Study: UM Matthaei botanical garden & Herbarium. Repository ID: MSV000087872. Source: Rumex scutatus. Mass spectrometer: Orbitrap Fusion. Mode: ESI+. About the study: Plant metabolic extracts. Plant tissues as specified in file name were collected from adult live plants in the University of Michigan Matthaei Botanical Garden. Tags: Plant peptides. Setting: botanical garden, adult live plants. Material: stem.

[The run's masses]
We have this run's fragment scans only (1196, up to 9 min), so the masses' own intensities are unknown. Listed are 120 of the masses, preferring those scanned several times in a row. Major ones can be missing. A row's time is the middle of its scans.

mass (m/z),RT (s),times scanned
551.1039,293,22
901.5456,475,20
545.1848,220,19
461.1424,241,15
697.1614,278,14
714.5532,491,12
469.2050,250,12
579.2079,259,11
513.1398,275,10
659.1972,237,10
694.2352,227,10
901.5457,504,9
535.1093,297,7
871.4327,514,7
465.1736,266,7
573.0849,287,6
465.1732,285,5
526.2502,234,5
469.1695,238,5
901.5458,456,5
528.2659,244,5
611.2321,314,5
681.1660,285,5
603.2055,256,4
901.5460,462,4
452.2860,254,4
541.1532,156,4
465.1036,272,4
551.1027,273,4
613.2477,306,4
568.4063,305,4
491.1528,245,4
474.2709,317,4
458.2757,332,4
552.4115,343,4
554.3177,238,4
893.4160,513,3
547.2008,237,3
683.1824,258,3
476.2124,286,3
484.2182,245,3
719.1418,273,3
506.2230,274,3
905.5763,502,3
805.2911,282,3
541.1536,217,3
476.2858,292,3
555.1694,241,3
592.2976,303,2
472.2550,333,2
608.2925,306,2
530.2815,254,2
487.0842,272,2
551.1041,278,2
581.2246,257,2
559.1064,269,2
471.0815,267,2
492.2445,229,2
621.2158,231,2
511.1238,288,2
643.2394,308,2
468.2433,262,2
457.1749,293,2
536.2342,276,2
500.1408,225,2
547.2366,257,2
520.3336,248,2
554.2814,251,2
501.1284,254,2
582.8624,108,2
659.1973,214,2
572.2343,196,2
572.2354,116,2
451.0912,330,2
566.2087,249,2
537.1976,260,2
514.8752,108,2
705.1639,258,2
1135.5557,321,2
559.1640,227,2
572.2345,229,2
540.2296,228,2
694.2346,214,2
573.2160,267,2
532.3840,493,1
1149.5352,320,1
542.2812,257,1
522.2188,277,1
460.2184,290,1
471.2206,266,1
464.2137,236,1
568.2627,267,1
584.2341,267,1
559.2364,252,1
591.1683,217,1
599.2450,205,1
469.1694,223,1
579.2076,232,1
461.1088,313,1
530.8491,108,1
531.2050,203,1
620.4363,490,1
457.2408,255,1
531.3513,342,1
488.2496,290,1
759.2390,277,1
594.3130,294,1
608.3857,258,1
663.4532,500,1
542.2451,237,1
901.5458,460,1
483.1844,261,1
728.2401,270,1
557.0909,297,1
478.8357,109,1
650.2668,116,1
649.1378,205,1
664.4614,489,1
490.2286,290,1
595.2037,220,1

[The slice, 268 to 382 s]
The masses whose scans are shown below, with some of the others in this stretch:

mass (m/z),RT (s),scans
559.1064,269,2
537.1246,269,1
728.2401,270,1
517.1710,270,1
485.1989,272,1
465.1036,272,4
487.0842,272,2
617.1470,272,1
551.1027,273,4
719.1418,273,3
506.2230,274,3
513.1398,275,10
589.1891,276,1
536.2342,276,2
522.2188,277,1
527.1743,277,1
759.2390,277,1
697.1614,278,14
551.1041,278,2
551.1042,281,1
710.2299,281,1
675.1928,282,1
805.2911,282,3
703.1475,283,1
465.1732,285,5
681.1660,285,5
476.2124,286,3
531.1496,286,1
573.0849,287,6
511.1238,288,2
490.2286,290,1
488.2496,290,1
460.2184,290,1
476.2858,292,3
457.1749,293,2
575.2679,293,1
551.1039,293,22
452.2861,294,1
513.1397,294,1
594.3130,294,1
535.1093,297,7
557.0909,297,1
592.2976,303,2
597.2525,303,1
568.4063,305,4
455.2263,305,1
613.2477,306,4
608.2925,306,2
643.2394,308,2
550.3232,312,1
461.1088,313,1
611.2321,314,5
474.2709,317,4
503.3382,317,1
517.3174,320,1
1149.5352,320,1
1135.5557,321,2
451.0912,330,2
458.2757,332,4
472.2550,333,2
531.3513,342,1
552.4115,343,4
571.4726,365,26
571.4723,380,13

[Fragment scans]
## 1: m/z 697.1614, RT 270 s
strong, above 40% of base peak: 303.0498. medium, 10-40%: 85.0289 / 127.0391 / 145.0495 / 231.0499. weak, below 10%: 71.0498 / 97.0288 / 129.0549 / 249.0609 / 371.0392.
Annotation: Composition C30H33O19+; not identified further. (p = 1.00). Likely class: Flavonoids.
Assigned peaks: 371.0392 = C18H11O9+ | 303.0498 = C15H11O7+ | 249.0609 = C9H13O8+ | 231.0499 = C9H11O7+ | 145.0495 = C6H9O4+ | 129.0549 = C6H9O3+ | 127.0391 = C6H7O3+ | 97.0288 = C5H5O2+ | 85.0289 = C4H5O2+ | 71.0498 = C4H7O+

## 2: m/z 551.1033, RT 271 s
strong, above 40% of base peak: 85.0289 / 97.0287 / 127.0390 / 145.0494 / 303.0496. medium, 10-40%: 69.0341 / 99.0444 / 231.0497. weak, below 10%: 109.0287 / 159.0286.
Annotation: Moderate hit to Quercetin 3-O-malonylglucoside, O=C(O)CC(=O)OCC1OC(Oc2c(-c3ccc(O)c(O)c3)oc3cc(O)cc(O)c3c2=O)C(O)C(O)C1O; C24H22O15 as [M+H]+. The formula is firmer than the structure. Compound class: Phenylpropanoids and polyketides > Flavonoids.
Assigned peaks: 303.0496 = C15H11O7+ | 231.0497 = C9H11O7+ | 159.0286 = C6H7O5+ | 145.0494 = C6H9O4+ | 127.0390 = C6H7O3+ | 109.0287 = C6H5O2+ | 99.0444 = C5H7O2+ | 97.0287 = C5H5O2+ | 85.0289 = C4H5O2+ | 69.0341 = C4H5O+

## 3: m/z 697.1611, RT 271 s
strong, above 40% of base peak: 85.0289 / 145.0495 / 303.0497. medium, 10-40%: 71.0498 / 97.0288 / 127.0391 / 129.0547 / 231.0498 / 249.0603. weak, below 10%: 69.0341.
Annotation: Composition C30H33O19+; not identified further. (p = 1.00). Likely class: Flavonoids.
Assigned peaks: 303.0497 = C15H11O7+ | 249.0603 = C9H13O8+ | 231.0498 = C9H11O7+ | 145.0495 = C6H9O4+ | 129.0547 = C6H9O3+ | 127.0391 = C6H7O3+ | 97.0288 = C5H5O2+ | 85.0289 = C4H5O2+ | 71.0498 = C4H7O+ | 69.0341 = C4H5O+

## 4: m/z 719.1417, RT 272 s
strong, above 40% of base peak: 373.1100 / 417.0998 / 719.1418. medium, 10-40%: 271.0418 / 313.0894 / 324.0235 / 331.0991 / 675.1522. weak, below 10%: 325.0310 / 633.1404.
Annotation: Ion C30H32NaO19+, likely [M+Na]+ of C30H32O19; structure open. (p = 0.99). Likely class: Flavonoids.
Chance of each structure for C30H32O19 [M+Na]+: Quercetin 3-(6''-malonylneohesperidoside), CC1OC(OC2C(Oc3c(-c4ccc(O)c(O)c4)oc4cc(O)cc(O)c4c3=O)OC(COC(=O)CC(=O)O)C(O)C2O)C(O)C(O)C1O: 49% | CC1OC(OCC2OC(Oc3c(-c4ccc(O)c(O)c4)oc4cc(O)cc(O)c4c3=O)C(O)C(OC(=O)CC(=O)O)C2O)C(O)C(O)C1O: 19% | none of these: 32%
Assigned peaks: 719.1418 = precursor | 675.1522 = C29H32NaO17+ (CO2 lost) | 633.1404 = C27H30NaO16+ (C3H2O3 lost) | 417.0998 = C15H22NaO12+ | 373.1100 = C14H22NaO10+ | 331.0991 = C12H20NaO9+ | 325.0310 = C15H10NaO7+ | 324.0235 = C15H9NaO7+• | 313.0894 = C12H18NaO8+ | 271.0418 = C9H12NaO8+

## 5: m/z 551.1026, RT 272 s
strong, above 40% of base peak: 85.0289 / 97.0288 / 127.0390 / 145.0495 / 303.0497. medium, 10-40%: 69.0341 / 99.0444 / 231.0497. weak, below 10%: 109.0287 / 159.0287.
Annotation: [M+H]+ of C24H22O15. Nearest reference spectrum Quercetin 3-O-malonylglucoside, O=C(O)CC(=O)OCC1OC(Oc2c(-c3ccc(O)c(O)c3)oc3cc(O)cc(O)c3c2=O)C(O)C(O)C1O; the fit is partial, so an isomer is as likely. Compound class: Flavonoids.
Assigned peaks: 303.0497 = C15H11O7+ | 231.0497 = C9H11O7+ | 159.0287 = C6H7O5+ | 145.0495 = C6H9O4+ | 127.0390 = C6H7O3+ | 109.0287 = C6H5O2+ | 99.0444 = C5H7O2+ | 97.0288 = C5H5O2+ | 85.0289 = C4H5O2+ | 69.0341 = C4H5O+

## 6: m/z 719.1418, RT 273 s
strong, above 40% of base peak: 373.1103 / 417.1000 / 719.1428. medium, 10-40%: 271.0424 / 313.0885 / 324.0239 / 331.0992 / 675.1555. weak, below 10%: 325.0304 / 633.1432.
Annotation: Ion C30H32NaO19+, likely [M+Na]+ of C30H32O19; structure open. (p = 0.99). Likely class: Flavonoids.
Chance of each structure for C30H32O19 [M+Na]+: Quercetin 3-(6''-malonylneohesperidoside), CC1OC(OC2C(Oc3c(-c4ccc(O)c(O)c4)oc4cc(O)cc(O)c4c3=O)OC(COC(=O)CC(=O)O)C(O)C2O)C(O)C(O)C1O: 49% | CC1OC(OCC2OC(Oc3c(-c4ccc(O)c(O)c4)oc4cc(O)cc(O)c4c3=O)C(O)C(OC(=O)CC(=O)O)C2O)C(O)C(O)C1O: 19% | none of these: 32%
Assigned peaks: 719.1428 = precursor | 675.1555 = C29H32NaO17+ (CO2 lost) | 633.1432 = C27H30NaO16+ (C3H2O3 lost) | 417.1000 = C15H22NaO12+ | 373.1103 = C14H22NaO10+ | 331.0992 = C12H20NaO9+ | 324.0239 = C15H9NaO7+• | 313.0885 = C12H18NaO8+ | 271.0424 = C9H12NaO8+

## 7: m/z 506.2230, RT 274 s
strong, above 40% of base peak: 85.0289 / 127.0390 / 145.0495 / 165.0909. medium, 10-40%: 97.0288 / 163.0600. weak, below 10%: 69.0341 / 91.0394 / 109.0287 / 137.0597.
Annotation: Level 3: related to the [M+NH4]+ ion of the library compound, C=CCc1ccc(OC2OC(COC3OC(CO)C(O)C(O)C3O)C(O)C(O)C2O)c(O)c1, with +CH2 (+14.0157 Da). 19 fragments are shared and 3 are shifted. Ion C22H36NO12+, neutral C22H32O12. Reads as one more CH2 (methylated form or homolog).
Assigned peaks: 165.0909 = C10H13O2+ | 163.0600 = C6H11O5+ | 145.0495 = C6H9O4+ | 137.0597 = C8H9O2+ | 127.0390 = C6H7O3+ | 109.0287 = C6H5O2+ | 97.0288 = C5H5O2+ | 91.0394 = C3H7O3+ | 85.0289 = C4H5O2+ | 69.0341 = C4H5O+

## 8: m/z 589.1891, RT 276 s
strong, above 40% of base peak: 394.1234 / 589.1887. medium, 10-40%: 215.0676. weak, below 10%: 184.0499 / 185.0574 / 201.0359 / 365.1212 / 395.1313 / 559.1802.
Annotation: Ion C27H34NaO13+, likely [M+Na]+ of C27H34O13; structure open. (p = 0.99). Likely class: Organooxygen compounds.
Chance of each structure for C27H34O13 [M+Na]+: COc1cc(C(=O)C(CO)Oc2c(OC)cc(C=CCOC3OC(CO)C(O)C(O)C3O)cc2OC)ccc1O (in silico): 17% | none of these: 83%
Assigned peaks: 589.1887 = precursor | 395.1313 = C17H24NaO9+ (C10H10O4 lost) | 394.1234 = C17H23NaO9+• | 215.0676 = C11H12NaO3+ | 185.0574 = C10H10NaO2+

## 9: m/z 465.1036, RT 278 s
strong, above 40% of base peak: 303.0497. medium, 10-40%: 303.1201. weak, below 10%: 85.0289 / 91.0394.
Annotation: Neutral formula C21H20O12 ([M+H]+); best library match Hyperoside, SMILES O=c1c(OC2OC(CO)C(O)C(O)C2O)c(-c2ccc(O)c(O)c2)oc2cc(O)cc(O)c12. Could also be Isoquercitroside (O=c1c(OC2OC(C(O)CO)C(O)C2O)c(-c2ccc(O)c(O)c2)oc2cc(O)cc(O)c12). Belongs to Flavonoids.
Assigned peaks: 303.0497 = C15H11O7+ (C6H10O5 lost) | 91.0394 = C3H7O3+ | 85.0289 = C4H5O2+

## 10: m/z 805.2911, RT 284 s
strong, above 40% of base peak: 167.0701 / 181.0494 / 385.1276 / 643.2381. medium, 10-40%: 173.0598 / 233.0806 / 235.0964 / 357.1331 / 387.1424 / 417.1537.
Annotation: Composition C39H49O18+; not identified further. (p = 0.94). Likely class: Lignan glycosides.
Assigned peaks: 643.2381 = C33H39O13+ (C6H10O5 lost) | 417.1537 = C22H25O8+ | 387.1424 = C21H23O7+ | 385.1276 = C21H21O7+ | 357.1331 = C20H21O6+ | 235.0964 = C13H15O4+ | 233.0806 = C13H13O4+ | 181.0494 = C9H9O4+ | 173.0598 = C11H9O2+ | 167.0701 = C9H11O3+

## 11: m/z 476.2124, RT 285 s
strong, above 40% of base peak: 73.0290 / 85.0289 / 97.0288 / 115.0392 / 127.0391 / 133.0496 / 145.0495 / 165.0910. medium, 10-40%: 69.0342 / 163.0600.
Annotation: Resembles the [M+NH4]+ spectrum of Glucopyranoside, 2-phenylethyl 2-O-beta-D-xylopyranosyl- (OCC1OC(OCCc2ccccc2)C(OC2OCC(O)C(O)C2O)C(O)C1O, m/z 434.2021); the precursor differs by +C2H2O. (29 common, 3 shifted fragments) Likely C21H30O11, observed as [M+NH4]+. The scaffold is a hypothesis.
Assigned peaks: 163.0600 = C6H11O5+ | 145.0495 = C6H9O4+ | 133.0496 = C5H9O4+ | 127.0391 = C6H7O3+ | 115.0392 = C5H7O3+ | 97.0288 = C5H5O2+ | 85.0289 = C4H5O2+ | 73.0290 = C3H5O2+ | 69.0342 = C4H5O+

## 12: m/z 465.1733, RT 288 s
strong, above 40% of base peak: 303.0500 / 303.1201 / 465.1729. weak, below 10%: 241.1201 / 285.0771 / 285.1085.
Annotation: Ion C21H30NaO10+, likely [M+Na]+ of C21H30O10; structure open. (p = 0.97).
Assigned peaks: 465.1729 = precursor | 303.1201 = C15H20NaO5+ (C6H10O5 lost) | 241.1201 = C14H18NaO2+

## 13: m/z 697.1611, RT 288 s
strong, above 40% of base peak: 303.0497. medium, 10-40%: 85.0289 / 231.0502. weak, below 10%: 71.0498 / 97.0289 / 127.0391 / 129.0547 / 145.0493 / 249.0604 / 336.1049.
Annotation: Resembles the [M+H]+ spectrum of Rhodiosin (CC1OC(Oc2cc(O)c3c(=O)c(O)c(-c4ccc(O)cc4)oc3c2O)C(O)C(OC2OC(CO)C(O)C(O)C2O)C1O, m/z 611.1607); the precursor differs by +C3H2O3. 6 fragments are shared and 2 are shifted. So [M+H]+ of C30H32O19. Treat the relationship as a lead only.
Assigned peaks: 303.0497 = C15H11O7+ | 249.0604 = C9H13O8+ | 231.0502 = C9H11O7+ | 145.0493 = C6H9O4+ | 129.0547 = C6H9O3+ | 127.0391 = C6H7O3+ | 97.0289 = C5H5O2+ | 85.0289 = C4H5O2+

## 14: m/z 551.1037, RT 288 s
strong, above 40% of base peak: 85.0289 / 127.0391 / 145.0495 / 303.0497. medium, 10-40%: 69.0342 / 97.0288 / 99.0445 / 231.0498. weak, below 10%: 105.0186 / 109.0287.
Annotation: Formula C24H22O15, ion [M+H]+. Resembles Quercetin 3-O-malonylglucoside (O=C(O)CC(=O)OCC1OC(Oc2c(-c3ccc(O)c(O)c3)oc3cc(O)cc(O)c3c2=O)C(O)C(O)C1O) but not peak for peak; possibly an isomer. Compound class: Flavonoids.
Assigned peaks: 303.0497 = C15H11O7+ | 231.0498 = C9H11O7+ | 145.0495 = C6H9O4+ | 127.0391 = C6H7O3+ | 109.0287 = C6H5O2+ | 105.0186 = C3H5O4+ | 99.0445 = C5H7O2+ | 97.0288 = C5H5O2+ | 85.0289 = C4H5O2+ | 69.0342 = C4H5O+

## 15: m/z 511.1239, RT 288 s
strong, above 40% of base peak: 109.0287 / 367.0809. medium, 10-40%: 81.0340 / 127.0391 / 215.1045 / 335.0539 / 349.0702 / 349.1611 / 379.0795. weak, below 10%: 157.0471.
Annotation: Ion formula probably C26H23O11+. (p = 0.83).
Assigned peaks: 367.0809 = C20H15O7+ (C6H8O4 lost) | 349.0702 = C20H13O6+ (C6H10O5 lost) | 335.0539 = C19H11O6+ (C7H12O5 lost) | 127.0391 = C6H7O3+ | 109.0287 = C6H5O2+ | 81.0340 = C5H5O+

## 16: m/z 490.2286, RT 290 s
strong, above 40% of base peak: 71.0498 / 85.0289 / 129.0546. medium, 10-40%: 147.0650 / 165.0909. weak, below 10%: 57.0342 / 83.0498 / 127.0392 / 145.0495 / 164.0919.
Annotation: Tentatively Eugenol rutinoside, C=CCc1ccc(OC2OC(COC3OC(C)C(O)C(O)C3O)C(O)C(O)C2O)c(OC)c1 or a related isomer (C22H32O11, [M+NH4]+). (p = 0.52).
Chance of each structure for C22H32O11 [M+NH4]+: Eugenol rutinoside, C=CCc1ccc(OC2OC(COC3OC(C)C(O)C(O)C3O)C(O)C(O)C2O)c(OC)c1: 35% | none of these: 65%
Assigned peaks: 165.0909 = C10H13O2+ | 164.0919 = C6H14NO4+ | 147.0650 = C6H11O4+ | 145.0495 = C6H9O4+ | 129.0546 = C6H9O3+ | 127.0392 = C6H7O3+ | 85.0289 = C4H5O2+ | 71.0498 = C4H7O+ | 57.0342 = C3H5O+

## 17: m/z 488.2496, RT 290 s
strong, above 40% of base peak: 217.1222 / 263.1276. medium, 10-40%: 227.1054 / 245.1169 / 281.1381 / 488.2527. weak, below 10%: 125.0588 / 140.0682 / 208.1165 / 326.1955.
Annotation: Ion C23H38NO10+, likely [M+NH4]+ of C23H34O10; structure open. (p = 0.72).
Assigned peaks: 488.2527 = precursor | 281.1381 = C15H21O5+ | 263.1276 = C15H19O4+ | 245.1169 = C15H17O3+ | 217.1222 = C14H17O2+

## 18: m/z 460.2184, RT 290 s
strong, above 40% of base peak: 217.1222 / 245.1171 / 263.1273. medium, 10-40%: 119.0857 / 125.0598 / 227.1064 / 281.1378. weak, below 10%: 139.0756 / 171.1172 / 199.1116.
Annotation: Ion C21H34NO10+, likely [M+NH4]+ of C21H30O10; structure open. (p = 0.95).
Assigned peaks: 281.1378 = C15H21O5+ (C6H13NO5 lost) | 263.1273 = C15H19O4+ (C6H15NO6 lost) | 245.1171 = C15H17O3+ | 227.1064 = C15H15O2+ | 217.1222 = C14H17O2+ | 199.1116 = C14H15O+ | 171.1172 = C13H15+ | 139.0756 = C8H11O2+ | 125.0598 = C7H9O2+ | 119.0857 = C9H11+

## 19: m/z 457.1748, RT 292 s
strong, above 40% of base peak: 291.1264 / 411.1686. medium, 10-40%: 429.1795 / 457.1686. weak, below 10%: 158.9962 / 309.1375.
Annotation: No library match. Ranked ion formulas (unconfirmed): C19H29N4O7S+, score 0.25. Precursor loses CO to 429.1795, CH2O2 to 411.1686.

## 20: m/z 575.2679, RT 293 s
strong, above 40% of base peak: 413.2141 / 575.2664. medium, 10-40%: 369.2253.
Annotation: Ion formula probably C25H44NaO13+. (p = 0.68).
Assigned peaks: 575.2664 = precursor | 413.2141 = C19H34NaO8+ (C6H10O5 lost) | 369.2253 = C18H34NaO6+

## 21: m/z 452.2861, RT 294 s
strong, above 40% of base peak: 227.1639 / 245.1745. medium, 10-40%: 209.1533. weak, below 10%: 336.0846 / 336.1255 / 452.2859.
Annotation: Ion formula probably C21H42NO9+. (p = 0.67).
Assigned peaks: 452.2859 = precursor | 245.1745 = C13H25O4+ | 227.1639 = C13H23O3+ | 209.1533 = C13H21O2+

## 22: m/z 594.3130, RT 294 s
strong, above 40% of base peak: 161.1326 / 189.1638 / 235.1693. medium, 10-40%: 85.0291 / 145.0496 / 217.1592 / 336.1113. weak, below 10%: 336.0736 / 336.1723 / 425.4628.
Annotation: Ion C27H48NO13+, likely [M+NH4]+ of C27H44O13; structure open. (p = 0.96).
Assigned peaks: 235.1693 = C15H23O2+ | 217.1592 = C15H21O+ | 189.1638 = C14H21+ | 161.1326 = C12H17+ | 145.0496 = C6H9O4+ | 85.0291 = C4H5O2+

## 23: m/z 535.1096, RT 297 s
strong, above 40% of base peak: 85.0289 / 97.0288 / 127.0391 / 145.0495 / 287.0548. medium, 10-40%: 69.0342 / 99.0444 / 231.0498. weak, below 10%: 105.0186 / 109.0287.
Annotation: [M+H]+ of C24H22O14; probably UNII-Y21Y84KXUM, O=C(O)CC(=O)OCC1OC(Oc2c(-c3ccc(O)cc3)oc3cc(O)cc(O)c3c2=O)C(O)C(O)C1O or a near isomer. (p = 0.73). Likely class: Flavonoids.
Assigned peaks: 287.0548 = C15H11O6+ | 231.0498 = C9H11O7+ | 145.0495 = C6H9O4+ | 127.0391 = C6H7O3+ | 109.0287 = C6H5O2+ | 105.0186 = C3H5O4+ | 99.0444 = C5H7O2+ | 97.0288 = C5H5O2+ | 85.0289 = C4H5O2+ | 69.0342 = C4H5O+

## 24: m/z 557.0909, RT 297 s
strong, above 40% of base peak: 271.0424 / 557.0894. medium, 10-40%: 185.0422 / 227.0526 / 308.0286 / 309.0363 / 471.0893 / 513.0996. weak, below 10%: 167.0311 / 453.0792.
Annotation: Elutes with scan 23, and the two masses fit one molecule, C24H22O14, as [M+H]+ there and [M+Na]+ here. That would make the ion C24H22NaO14+.
Chance of each structure for C24H22O14 [M+Na]+: UNII-Y21Y84KXUM, O=C(O)CC(=O)OCC1OC(Oc2c(-c3ccc(O)cc3)oc3cc(O)cc(O)c3c2=O)C(O)C(O)C1O: 49% | O=C(O)CC(=O)OC1C(O)C(CO)OC(Oc2c(-c3ccc(O)cc3)oc3cc(O)cc(O)c3c2=O)C1O: 13% | O=C(O)CC(=O)OC1C(CO)OC(Oc2c(-c3ccc(O)cc3)oc3cc(O)cc(O)c3c2=O)C(O)C1O: 11% | none of these: 27%
Assigned peaks: 557.0894 = precursor | 513.0996 = C23H22NaO12+ (CO2 lost) | 471.0893 = C21H20NaO11+ (C3H2O3 lost) | 453.0792 = C21H18NaO10+ (C3H4O4 lost) | 309.0363 = C15H10NaO6+ | 308.0286 = C15H9NaO6+• | 271.0424 = C9H12NaO8+ | 227.0526 = C8H12NaO6+ | 185.0422 = C6H10NaO5+ | 167.0311 = C6H8NaO4+

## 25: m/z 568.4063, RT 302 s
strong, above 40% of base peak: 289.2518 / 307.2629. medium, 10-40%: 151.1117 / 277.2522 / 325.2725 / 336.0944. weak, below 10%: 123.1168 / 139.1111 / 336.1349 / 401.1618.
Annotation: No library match. No confident formula. Fragments with one fitting formula: 123.1168 C9H15+.

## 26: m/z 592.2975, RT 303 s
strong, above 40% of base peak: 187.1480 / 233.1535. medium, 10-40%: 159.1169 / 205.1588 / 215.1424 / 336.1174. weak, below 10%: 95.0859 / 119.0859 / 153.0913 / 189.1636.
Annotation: Ion C27H46NO13+, likely [M+NH4]+ of C27H42O13; structure open. (p = 0.97). Likely class: Prenol lipids.
Assigned peaks: 233.1535 = C15H21O2+ | 215.1424 = C15H19O+ | 205.1588 = C14H21O+ | 189.1636 = C14H21+ | 187.1480 = C14H19+ | 159.1169 = C12H15+ | 153.0913 = C9H13O2+ | 119.0859 = C9H11+ | 95.0859 = C7H11+

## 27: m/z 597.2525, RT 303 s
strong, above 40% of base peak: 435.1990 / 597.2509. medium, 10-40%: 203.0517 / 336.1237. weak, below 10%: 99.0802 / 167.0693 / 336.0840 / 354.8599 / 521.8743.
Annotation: Comes out with scan 26, and together they fit one molecule, C27H42O13, as [M+NH4]+ there and [M+Na]+ here. The ion is then C27H42NaO13+.
Assigned peaks: 597.2509 = precursor | 435.1990 = C21H32NaO8+ (C6H10O5 lost) | 99.0802 = C6H11O+

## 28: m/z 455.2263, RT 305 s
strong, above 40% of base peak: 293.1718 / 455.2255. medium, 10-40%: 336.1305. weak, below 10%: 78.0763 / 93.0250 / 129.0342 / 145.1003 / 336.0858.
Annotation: Ion formula probably C21H36NaO9+. This scan alone may not settle the call. (p = 0.69).
Assigned peaks: 455.2255 = precursor | 293.1718 = C15H26NaO4+ (C6H10O5 lost) | 145.1003 = C11H13+

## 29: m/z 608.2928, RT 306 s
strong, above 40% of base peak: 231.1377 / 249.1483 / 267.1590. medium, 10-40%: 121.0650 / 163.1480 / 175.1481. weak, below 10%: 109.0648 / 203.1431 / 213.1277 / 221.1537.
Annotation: Ion formula probably C27H46NO14+. (p = 0.51).
Assigned peaks: 267.1590 = C15H23O4+ | 249.1483 = C15H21O3+ | 231.1377 = C15H19O2+ | 221.1537 = C14H21O2+ | 213.1277 = C15H17O+ | 203.1431 = C14H19O+ | 175.1481 = C13H19+ | 163.1480 = C12H19+ | 121.0650 = C8H9O+ | 109.0648 = C7H9O+

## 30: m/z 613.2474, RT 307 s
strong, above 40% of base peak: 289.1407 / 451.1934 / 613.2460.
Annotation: Ion C27H42NaO14+, likely [M+Na]+ of C27H42O14; structure open. (p = 0.78).
Assigned peaks: 613.2460 = precursor | 451.1934 = C21H32NaO9+ (C6H10O5 lost) | 289.1407 = C15H22NaO4+

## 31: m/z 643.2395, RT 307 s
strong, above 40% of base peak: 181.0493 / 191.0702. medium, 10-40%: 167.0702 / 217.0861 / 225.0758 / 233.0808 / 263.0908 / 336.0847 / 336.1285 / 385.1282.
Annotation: C33H38O13, [M+H]+: HDPP-syringaresinol or an isomer (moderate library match). COc1cc(C(=O)C(CO)Oc2c(OC)cc(C3OCC4C(c5cc(OC)c(O)c(OC)c5)OCC34)cc2OC)cc(OC)c1O.
Assigned peaks: 385.1282 = C21H21O7+ | 263.0908 = C14H15O5+ | 233.0808 = C13H13O4+ | 225.0758 = C11H13O5+ | 217.0861 = C13H13O3+ | 191.0702 = C11H11O3+ | 181.0493 = C9H9O4+ | 167.0702 = C9H11O3+

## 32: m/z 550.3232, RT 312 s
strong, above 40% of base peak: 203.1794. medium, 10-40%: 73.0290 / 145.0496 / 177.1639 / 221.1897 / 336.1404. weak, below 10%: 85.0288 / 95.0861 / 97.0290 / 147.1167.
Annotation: Ion C26H48NO11+, likely [M+NH4]+ of C26H44O11; structure open. (p = 0.93).
Assigned peaks: 221.1897 = C15H25O+ | 203.1794 = C15H23+ | 177.1639 = C13H21+ | 147.1167 = C11H15+ | 145.0496 = C6H9O4+ | 97.0290 = C5H5O2+ | 95.0861 = C7H11+ | 85.0288 = C4H5O2+ | 73.0290 = C3H5O2+

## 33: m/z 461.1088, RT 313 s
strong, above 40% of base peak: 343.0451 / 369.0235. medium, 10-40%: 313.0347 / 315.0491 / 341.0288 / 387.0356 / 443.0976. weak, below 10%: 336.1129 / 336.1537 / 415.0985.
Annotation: Composition C22H21O11+; not identified further. (p = 0.93).
Assigned peaks: 443.0976 = C22H19O10+ (H2O lost) | 387.0356 = C18H11O10+ (C4H10O lost) | 343.0451 = C17H11O8+ (C5H10O3 lost) | 341.0288 = C17H9O8+ (C5H12O3 lost) | 315.0491 = C16H11O7+ (C6H10O4 lost) | 313.0347 = C16H9O7+ (C6H12O4 lost)

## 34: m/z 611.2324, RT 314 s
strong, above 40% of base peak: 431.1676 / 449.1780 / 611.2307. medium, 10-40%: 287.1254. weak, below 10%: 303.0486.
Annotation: Ion C27H40NaO14+, likely [M+Na]+ of C27H40O14; structure open. (p = 0.99).
Assigned peaks: 611.2307 = precursor | 449.1780 = C21H30NaO9+ (C6H10O5 lost) | 431.1676 = C21H28NaO8+ (C6H12O6 lost) | 303.0486 = C13H12NaO7+ | 287.1254 = C15H20NaO4+

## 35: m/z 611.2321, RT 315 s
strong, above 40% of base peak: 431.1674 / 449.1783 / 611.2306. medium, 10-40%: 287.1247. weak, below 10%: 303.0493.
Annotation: Ion C27H40NaO14+, likely [M+Na]+ of C27H40O14; structure open. (p = 0.99).
Assigned peaks: 611.2306 = precursor | 449.1783 = C21H30NaO9+ (C6H10O5 lost) | 431.1674 = C21H28NaO8+ (C6H12O6 lost) | 287.1247 = C15H20NaO4+

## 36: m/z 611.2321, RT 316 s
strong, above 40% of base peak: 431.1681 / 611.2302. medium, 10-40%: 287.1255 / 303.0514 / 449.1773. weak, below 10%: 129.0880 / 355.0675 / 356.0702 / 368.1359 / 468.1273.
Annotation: Ion C27H40NaO14+, likely [M+Na]+ of C27H40O14; structure open. (p = 0.97).
Assigned peaks: 611.2302 = precursor | 449.1773 = C21H30NaO9+ (C6H10O5 lost) | 431.1681 = C21H28NaO8+ (C6H12O6 lost) | 355.0675 = C15H15O10+ | 303.0514 = C15H11O7+ | 287.1255 = C15H20NaO4+

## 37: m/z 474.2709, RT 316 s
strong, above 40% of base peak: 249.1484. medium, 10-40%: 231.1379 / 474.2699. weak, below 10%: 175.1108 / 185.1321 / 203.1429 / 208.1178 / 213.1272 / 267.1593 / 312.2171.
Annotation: Ion C23H40NO9+, likely [M+NH4]+ of C23H36O9; structure open. (p = 0.88).
Assigned peaks: 474.2699 = precursor | 312.2171 = C17H30NO4+ (C6H10O5 lost) | 267.1593 = C15H23O4+ | 249.1484 = C15H21O3+ | 231.1379 = C15H19O2+ | 213.1272 = C15H17O+ | 208.1178 = C8H18NO5+ | 203.1429 = C14H19O+ | 185.1321 = C14H17+

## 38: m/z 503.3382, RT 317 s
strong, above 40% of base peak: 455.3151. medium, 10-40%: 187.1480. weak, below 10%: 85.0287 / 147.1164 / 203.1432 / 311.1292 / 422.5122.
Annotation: Ion formula probably C30H47O6+. (p = 0.82).
Assigned peaks: 455.3151 = C29H43O4+ (CH4O2 lost) | 203.1432 = C14H19O+ | 187.1480 = C14H19+ | 147.1164 = C11H15+ | 85.0287 = C4H5O2+

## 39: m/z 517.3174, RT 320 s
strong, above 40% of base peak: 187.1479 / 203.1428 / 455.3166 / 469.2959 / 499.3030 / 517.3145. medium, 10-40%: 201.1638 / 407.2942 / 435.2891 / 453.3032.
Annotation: Ion C30H45O7+, likely [M+H]+ of C30H44O7; structure open. (p = 0.75).
Assigned peaks: 517.3145 = precursor | 469.2959 = C29H41O5+ (CH4O2 lost) | 455.3166 = C29H43O4+ (CH2O3 lost) | 435.2891 = C29H39O3+ | 407.2942 = C28H39O2+ (C2H6O5 lost) | 203.1428 = C14H19O+ | 201.1638 = C15H21+ | 187.1479 = C14H19+

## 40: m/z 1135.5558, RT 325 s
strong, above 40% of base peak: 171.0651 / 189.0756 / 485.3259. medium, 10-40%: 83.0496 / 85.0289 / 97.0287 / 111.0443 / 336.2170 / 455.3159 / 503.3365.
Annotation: Tentatively CC(=O)OC1C(O)C(OC2C(OC(=O)C34CCC(C)(C)CC3C3=CCC5C6(C)CC(O)C(OC7OC(CO)C(O)C(O)C7O)C(CO)(CO)C6CCC5(C)C3(C)CC4O)OCC(O)C2O)OC(C)C1OC1OCC(O)C(O)C1O or a related isomer (C54H86O25, [M+H]+). (p = 0.51). Likely class: Prenol lipids.
Assigned peaks: 503.3365 = C30H47O6+ | 485.3259 = C30H45O5+ | 455.3159 = C29H43O4+ | 189.0756 = C8H13O5+ | 171.0651 = C8H11O4+ | 111.0443 = C6H7O2+ | 97.0287 = C5H5O2+ | 85.0289 = C4H5O2+ | 83.0496 = C5H7O+

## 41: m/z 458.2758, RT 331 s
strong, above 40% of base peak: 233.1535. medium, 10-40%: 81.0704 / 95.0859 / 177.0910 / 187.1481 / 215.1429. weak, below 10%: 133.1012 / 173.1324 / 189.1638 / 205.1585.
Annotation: Best formula C23H36O8 as [M+NH4]+; not identified further.
Assigned peaks: 233.1535 = C15H21O2+ | 215.1429 = C15H19O+ | 205.1585 = C14H21O+ | 189.1638 = C14H21+ | 187.1481 = C14H19+ | 177.0910 = C11H13O2+ | 173.1324 = C13H17+ | 133.1012 = C10H13+ | 95.0859 = C7H11+ | 81.0704 = C6H9+

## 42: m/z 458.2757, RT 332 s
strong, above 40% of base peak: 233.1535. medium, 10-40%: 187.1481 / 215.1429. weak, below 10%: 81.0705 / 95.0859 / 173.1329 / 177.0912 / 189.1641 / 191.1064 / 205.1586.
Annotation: Formula only (level 4): C23H36O8, [M+NH4]+.
Assigned peaks: 233.1535 = C15H21O2+ | 215.1429 = C15H19O+ | 205.1586 = C14H21O+ | 191.1064 = C12H15O2+ | 189.1641 = C14H21+ | 187.1481 = C14H19+ | 177.0912 = C11H13O2+ | 173.1329 = C13H17+ | 95.0859 = C7H11+ | 81.0705 = C6H9+

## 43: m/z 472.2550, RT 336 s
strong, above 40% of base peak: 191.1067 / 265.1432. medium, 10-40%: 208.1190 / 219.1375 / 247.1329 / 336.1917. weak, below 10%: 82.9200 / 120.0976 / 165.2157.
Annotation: Ion formula probably C23H38NO9+. This scan alone may not settle the call. (p = 0.72).
Assigned peaks: 336.1917 = C19H28O5+• | 265.1432 = C15H21O4+ | 247.1329 = C15H19O3+ | 219.1375 = C14H19O2+ | 208.1190 = C8H18NO5+ | 191.1067 = C12H15O2+

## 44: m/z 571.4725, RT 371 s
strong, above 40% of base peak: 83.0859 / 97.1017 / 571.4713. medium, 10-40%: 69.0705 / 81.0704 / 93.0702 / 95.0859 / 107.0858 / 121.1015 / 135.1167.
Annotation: Composition C37H63O4+; not identified further. (p = 0.99). Likely class: Glycerolipids.
Assigned peaks: 571.4713 = precursor | 135.1167 = C10H15+ | 121.1015 = C9H13+ | 107.0858 = C8H11+ | 97.1017 = C7H13+ | 95.0859 = C7H11+ | 93.0702 = C7H9+ | 83.0859 = C6H11+ | 81.0704 = C6H9+ | 69.0705 = C5H9+

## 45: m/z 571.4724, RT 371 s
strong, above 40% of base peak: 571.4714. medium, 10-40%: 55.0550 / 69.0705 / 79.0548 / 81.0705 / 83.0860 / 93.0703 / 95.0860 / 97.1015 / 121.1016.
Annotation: Composition C37H63O4+; not identified further. (p = 0.99). Likely class: Glycerolipids.
Assigned peaks: 571.4714 = precursor | 121.1016 = C9H13+ | 97.1015 = C7H13+ | 95.0860 = C7H11+ | 93.0703 = C7H9+ | 83.0860 = C6H11+ | 81.0705 = C6H9+ | 79.0548 = C6H7+ | 69.0705 = C5H9+ | 55.0550 = C4H7+

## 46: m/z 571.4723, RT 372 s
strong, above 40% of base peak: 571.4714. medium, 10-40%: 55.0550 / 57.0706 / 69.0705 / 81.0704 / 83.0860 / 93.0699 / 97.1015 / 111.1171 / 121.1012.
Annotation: Composition C37H63O4+; not identified further. (p = 0.99). Likely class: Glycerolipids.
Assigned peaks: 571.4714 = precursor | 121.1012 = C9H13+ | 111.1171 = C8H15+ | 97.1015 = C7H13+ | 93.0699 = C7H9+ | 83.0860 = C6H11+ | 81.0704 = C6H9+ | 69.0705 = C5H9+ | 57.0706 = C4H9+ | 55.0550 = C4H7+

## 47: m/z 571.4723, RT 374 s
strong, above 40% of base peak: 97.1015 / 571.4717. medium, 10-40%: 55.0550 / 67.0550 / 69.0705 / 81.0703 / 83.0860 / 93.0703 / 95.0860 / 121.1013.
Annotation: Composition C37H63O4+; not identified further. (p = 0.99). Likely class: Glycerolipids.
Assigned peaks: 571.4717 = precursor | 121.1013 = C9H13+ | 97.1015 = C7H13+ | 95.0860 = C7H11+ | 93.0703 = C7H9+ | 83.0860 = C6H11+ | 81.0703 = C6H9+ | 69.0705 = C5H9+ | 67.0550 = C5H7+ | 55.0550 = C4H7+

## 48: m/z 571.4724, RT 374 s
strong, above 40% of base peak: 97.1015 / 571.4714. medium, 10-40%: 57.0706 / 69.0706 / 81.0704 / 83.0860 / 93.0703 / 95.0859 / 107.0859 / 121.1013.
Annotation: Composition C37H63O4+; not identified further. (p = 0.99). Likely class: Glycerolipids.
Assigned peaks: 571.4714 = precursor | 121.1013 = C9H13+ | 107.0859 = C8H11+ | 97.1015 = C7H13+ | 95.0859 = C7H11+ | 93.0703 = C7H9+ | 83.0860 = C6H11+ | 81.0704 = C6H9+ | 69.0706 = C5H9+ | 57.0706 = C4H9+

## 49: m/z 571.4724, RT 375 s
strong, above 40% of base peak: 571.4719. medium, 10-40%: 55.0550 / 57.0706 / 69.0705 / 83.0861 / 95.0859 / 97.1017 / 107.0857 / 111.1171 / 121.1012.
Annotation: Composition C37H63O4+; not identified further. (p = 0.99). Likely class: Glycerolipids.
Assigned peaks: 571.4719 = precursor | 121.1012 = C9H13+ | 111.1171 = C8H15+ | 107.0857 = C8H11+ | 97.1017 = C7H13+ | 95.0859 = C7H11+ | 83.0861 = C6H11+ | 69.0705 = C5H9+ | 57.0706 = C4H9+ | 55.0550 = C4H7+

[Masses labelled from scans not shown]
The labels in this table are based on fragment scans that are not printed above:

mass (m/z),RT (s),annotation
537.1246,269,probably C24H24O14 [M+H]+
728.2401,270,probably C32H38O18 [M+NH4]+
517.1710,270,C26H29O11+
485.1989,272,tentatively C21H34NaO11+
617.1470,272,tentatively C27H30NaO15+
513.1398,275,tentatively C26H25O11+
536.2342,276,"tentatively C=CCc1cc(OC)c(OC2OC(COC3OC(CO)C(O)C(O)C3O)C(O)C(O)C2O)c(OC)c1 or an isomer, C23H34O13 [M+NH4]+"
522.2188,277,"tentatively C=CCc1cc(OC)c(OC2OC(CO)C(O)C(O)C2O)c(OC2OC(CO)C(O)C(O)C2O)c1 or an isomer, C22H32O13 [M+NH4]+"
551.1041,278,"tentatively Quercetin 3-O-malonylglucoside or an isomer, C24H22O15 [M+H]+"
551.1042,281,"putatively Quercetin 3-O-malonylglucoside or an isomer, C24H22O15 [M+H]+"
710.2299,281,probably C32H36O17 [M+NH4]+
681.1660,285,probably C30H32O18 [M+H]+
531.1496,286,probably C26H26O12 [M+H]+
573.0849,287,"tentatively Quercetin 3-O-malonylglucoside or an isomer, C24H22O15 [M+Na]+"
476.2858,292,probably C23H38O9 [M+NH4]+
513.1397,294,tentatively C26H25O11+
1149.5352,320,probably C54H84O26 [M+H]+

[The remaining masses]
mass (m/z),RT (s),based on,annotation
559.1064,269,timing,probably [M+Na]+ of the molecule that gives 537.1246 (C24H24O14)
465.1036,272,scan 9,"putatively Hyperoside or an isomer, C21H20O12 [M+H]+"
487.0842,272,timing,probably [M+Na]+ of the molecule that gives 465.1036 (putatively Hyperoside or an isomer)
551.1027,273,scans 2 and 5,"tentatively Quercetin 3-O-malonylglucoside or an isomer, C24H22O15 [M+H]+"
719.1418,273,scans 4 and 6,probably C30H32O19 [M+Na]+
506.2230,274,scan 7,probably C22H32O12 [M+NH4]+
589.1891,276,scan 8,probably C27H34O13 [M+Na]+
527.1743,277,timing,probably [M+Na]+ of the molecule that gives 522.2188 (C22H32O13)
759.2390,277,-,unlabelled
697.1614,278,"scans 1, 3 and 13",probably C30H32O19 [M+H]+
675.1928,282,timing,probably [M+H-H2O]+ of the molecule that gives 710.2299 (C32H36O17)
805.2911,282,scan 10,C39H49O18+
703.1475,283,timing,probably [M+Na]+ of the molecule that gives 681.1660 (C30H32O18)
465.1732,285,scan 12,probably C21H30O10 [M+Na]+
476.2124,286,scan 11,probably C21H30O11 [M+NH4]+
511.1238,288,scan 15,tentatively C26H23O11+
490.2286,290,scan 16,"tentatively Eugenol rutinoside or an isomer, C22H32O11 [M+NH4]+"
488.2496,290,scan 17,probably C23H34O10 [M+NH4]+
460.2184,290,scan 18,probably C21H30O10 [M+NH4]+
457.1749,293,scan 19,unlabelled
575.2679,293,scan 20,tentatively C25H44NaO13+
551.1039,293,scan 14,"tentatively Quercetin 3-O-malonylglucoside or an isomer, C24H22O15 [M+H]+"
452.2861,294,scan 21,tentatively C21H42NO9+
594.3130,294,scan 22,probably C27H44O13 [M+NH4]+
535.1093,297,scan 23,"likely UNII-Y21Y84KXUM or an isomer, C24H22O14 [M+H]+"
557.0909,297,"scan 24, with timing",probably [M+Na]+ of the molecule that gives 535.1093 (likely UNII-Y21Y84KXUM or an isomer)
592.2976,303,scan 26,probably C27H42O13 [M+NH4]+
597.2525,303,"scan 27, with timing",probably [M+Na]+ of the molecule that gives 592.2976 (C27H42O13)
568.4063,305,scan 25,unlabelled
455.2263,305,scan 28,tentatively C21H36NaO9+
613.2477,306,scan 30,probably C27H42O14 [M+Na]+
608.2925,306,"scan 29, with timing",probably [M+NH4]+ of the molecule that gives 613.2477 (C27H42O14)
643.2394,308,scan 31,"tentatively HDPP-syringaresinol or an isomer, C33H38O13 [M+H]+"
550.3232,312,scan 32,probably C26H44O11 [M+NH4]+
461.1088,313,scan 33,C22H21O11+
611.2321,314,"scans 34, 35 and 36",probably C27H40O14 [M+Na]+
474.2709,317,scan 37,probably C23H36O9 [M+NH4]+
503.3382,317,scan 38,tentatively C30H47O6+
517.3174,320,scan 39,probably C30H44O7 [M+H]+
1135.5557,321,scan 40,"tentatively CC(=O)OC1C(O)C(OC2C(OC(=O)C34CCC(C)(C)CC3C3=CCC5C6(C)CC(O)C(OC7OC(CO)C(O)C(O)C7O)C(CO)(CO)C6CCC5(C)C3(C)CC4O)OCC(O)C2O)OC(C)C1OC1OCC(O)C(O)C1O or an isomer, C54H86O25 [M+H]+"
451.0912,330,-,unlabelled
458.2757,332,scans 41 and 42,probably C23H36O8 [M+NH4]+
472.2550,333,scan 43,tentatively C23H38NO9+
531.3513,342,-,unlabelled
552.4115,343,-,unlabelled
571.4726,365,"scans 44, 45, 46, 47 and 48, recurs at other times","C37H63O4+ (perhaps background, or a peak's tail)"
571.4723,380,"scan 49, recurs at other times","C37H63O4+ (perhaps background, or a peak's tail)"

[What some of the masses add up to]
- At 269 s, 2 masses probably come from one molecule, C24H24O14: 537.1246 [M+H]+ and 559.1064 [M+Na]+.
- At 272 s, 2 masses probably come from one molecule, putatively Hyperoside or an isomer (C21H20O12): 465.1036 [M+H]+ and 487.0842 [M+Na]+.
- At 277 s, 2 masses probably come from one molecule, tentatively C=CCc1cc(OC)c(OC2OC(CO)C(O)C(O)C2O)c(OC2OC(CO)C(O)C(O)C2O)c1 or an isomer (C22H32O13): 522.2188 [M+NH4]+ and 527.1743 [M+Na]+.
- At 281 s, 2 masses probably come from one molecule, C32H36O17: 710.2299 [M+NH4]+ and 675.1928 [M+H-H2O]+.
- At 285 s, 2 masses probably come from one molecule, C30H32O18: 681.1660 [M+H]+ and 703.1475 [M+Na]+.
- At 297 s, 2 masses probably come from one molecule, likely UNII-Y21Y84KXUM or an isomer (C24H22O14): 535.1093 [M+H]+ and 557.0909 [M+Na]+.
- At 303 s, 2 masses probably come from one molecule, C27H42O13: 592.2976 [M+NH4]+ and 597.2525 [M+Na]+.
- At 306 s, 2 masses probably come from one molecule, C27H42O14: 613.2477 [M+Na]+ and 608.2925 [M+NH4]+.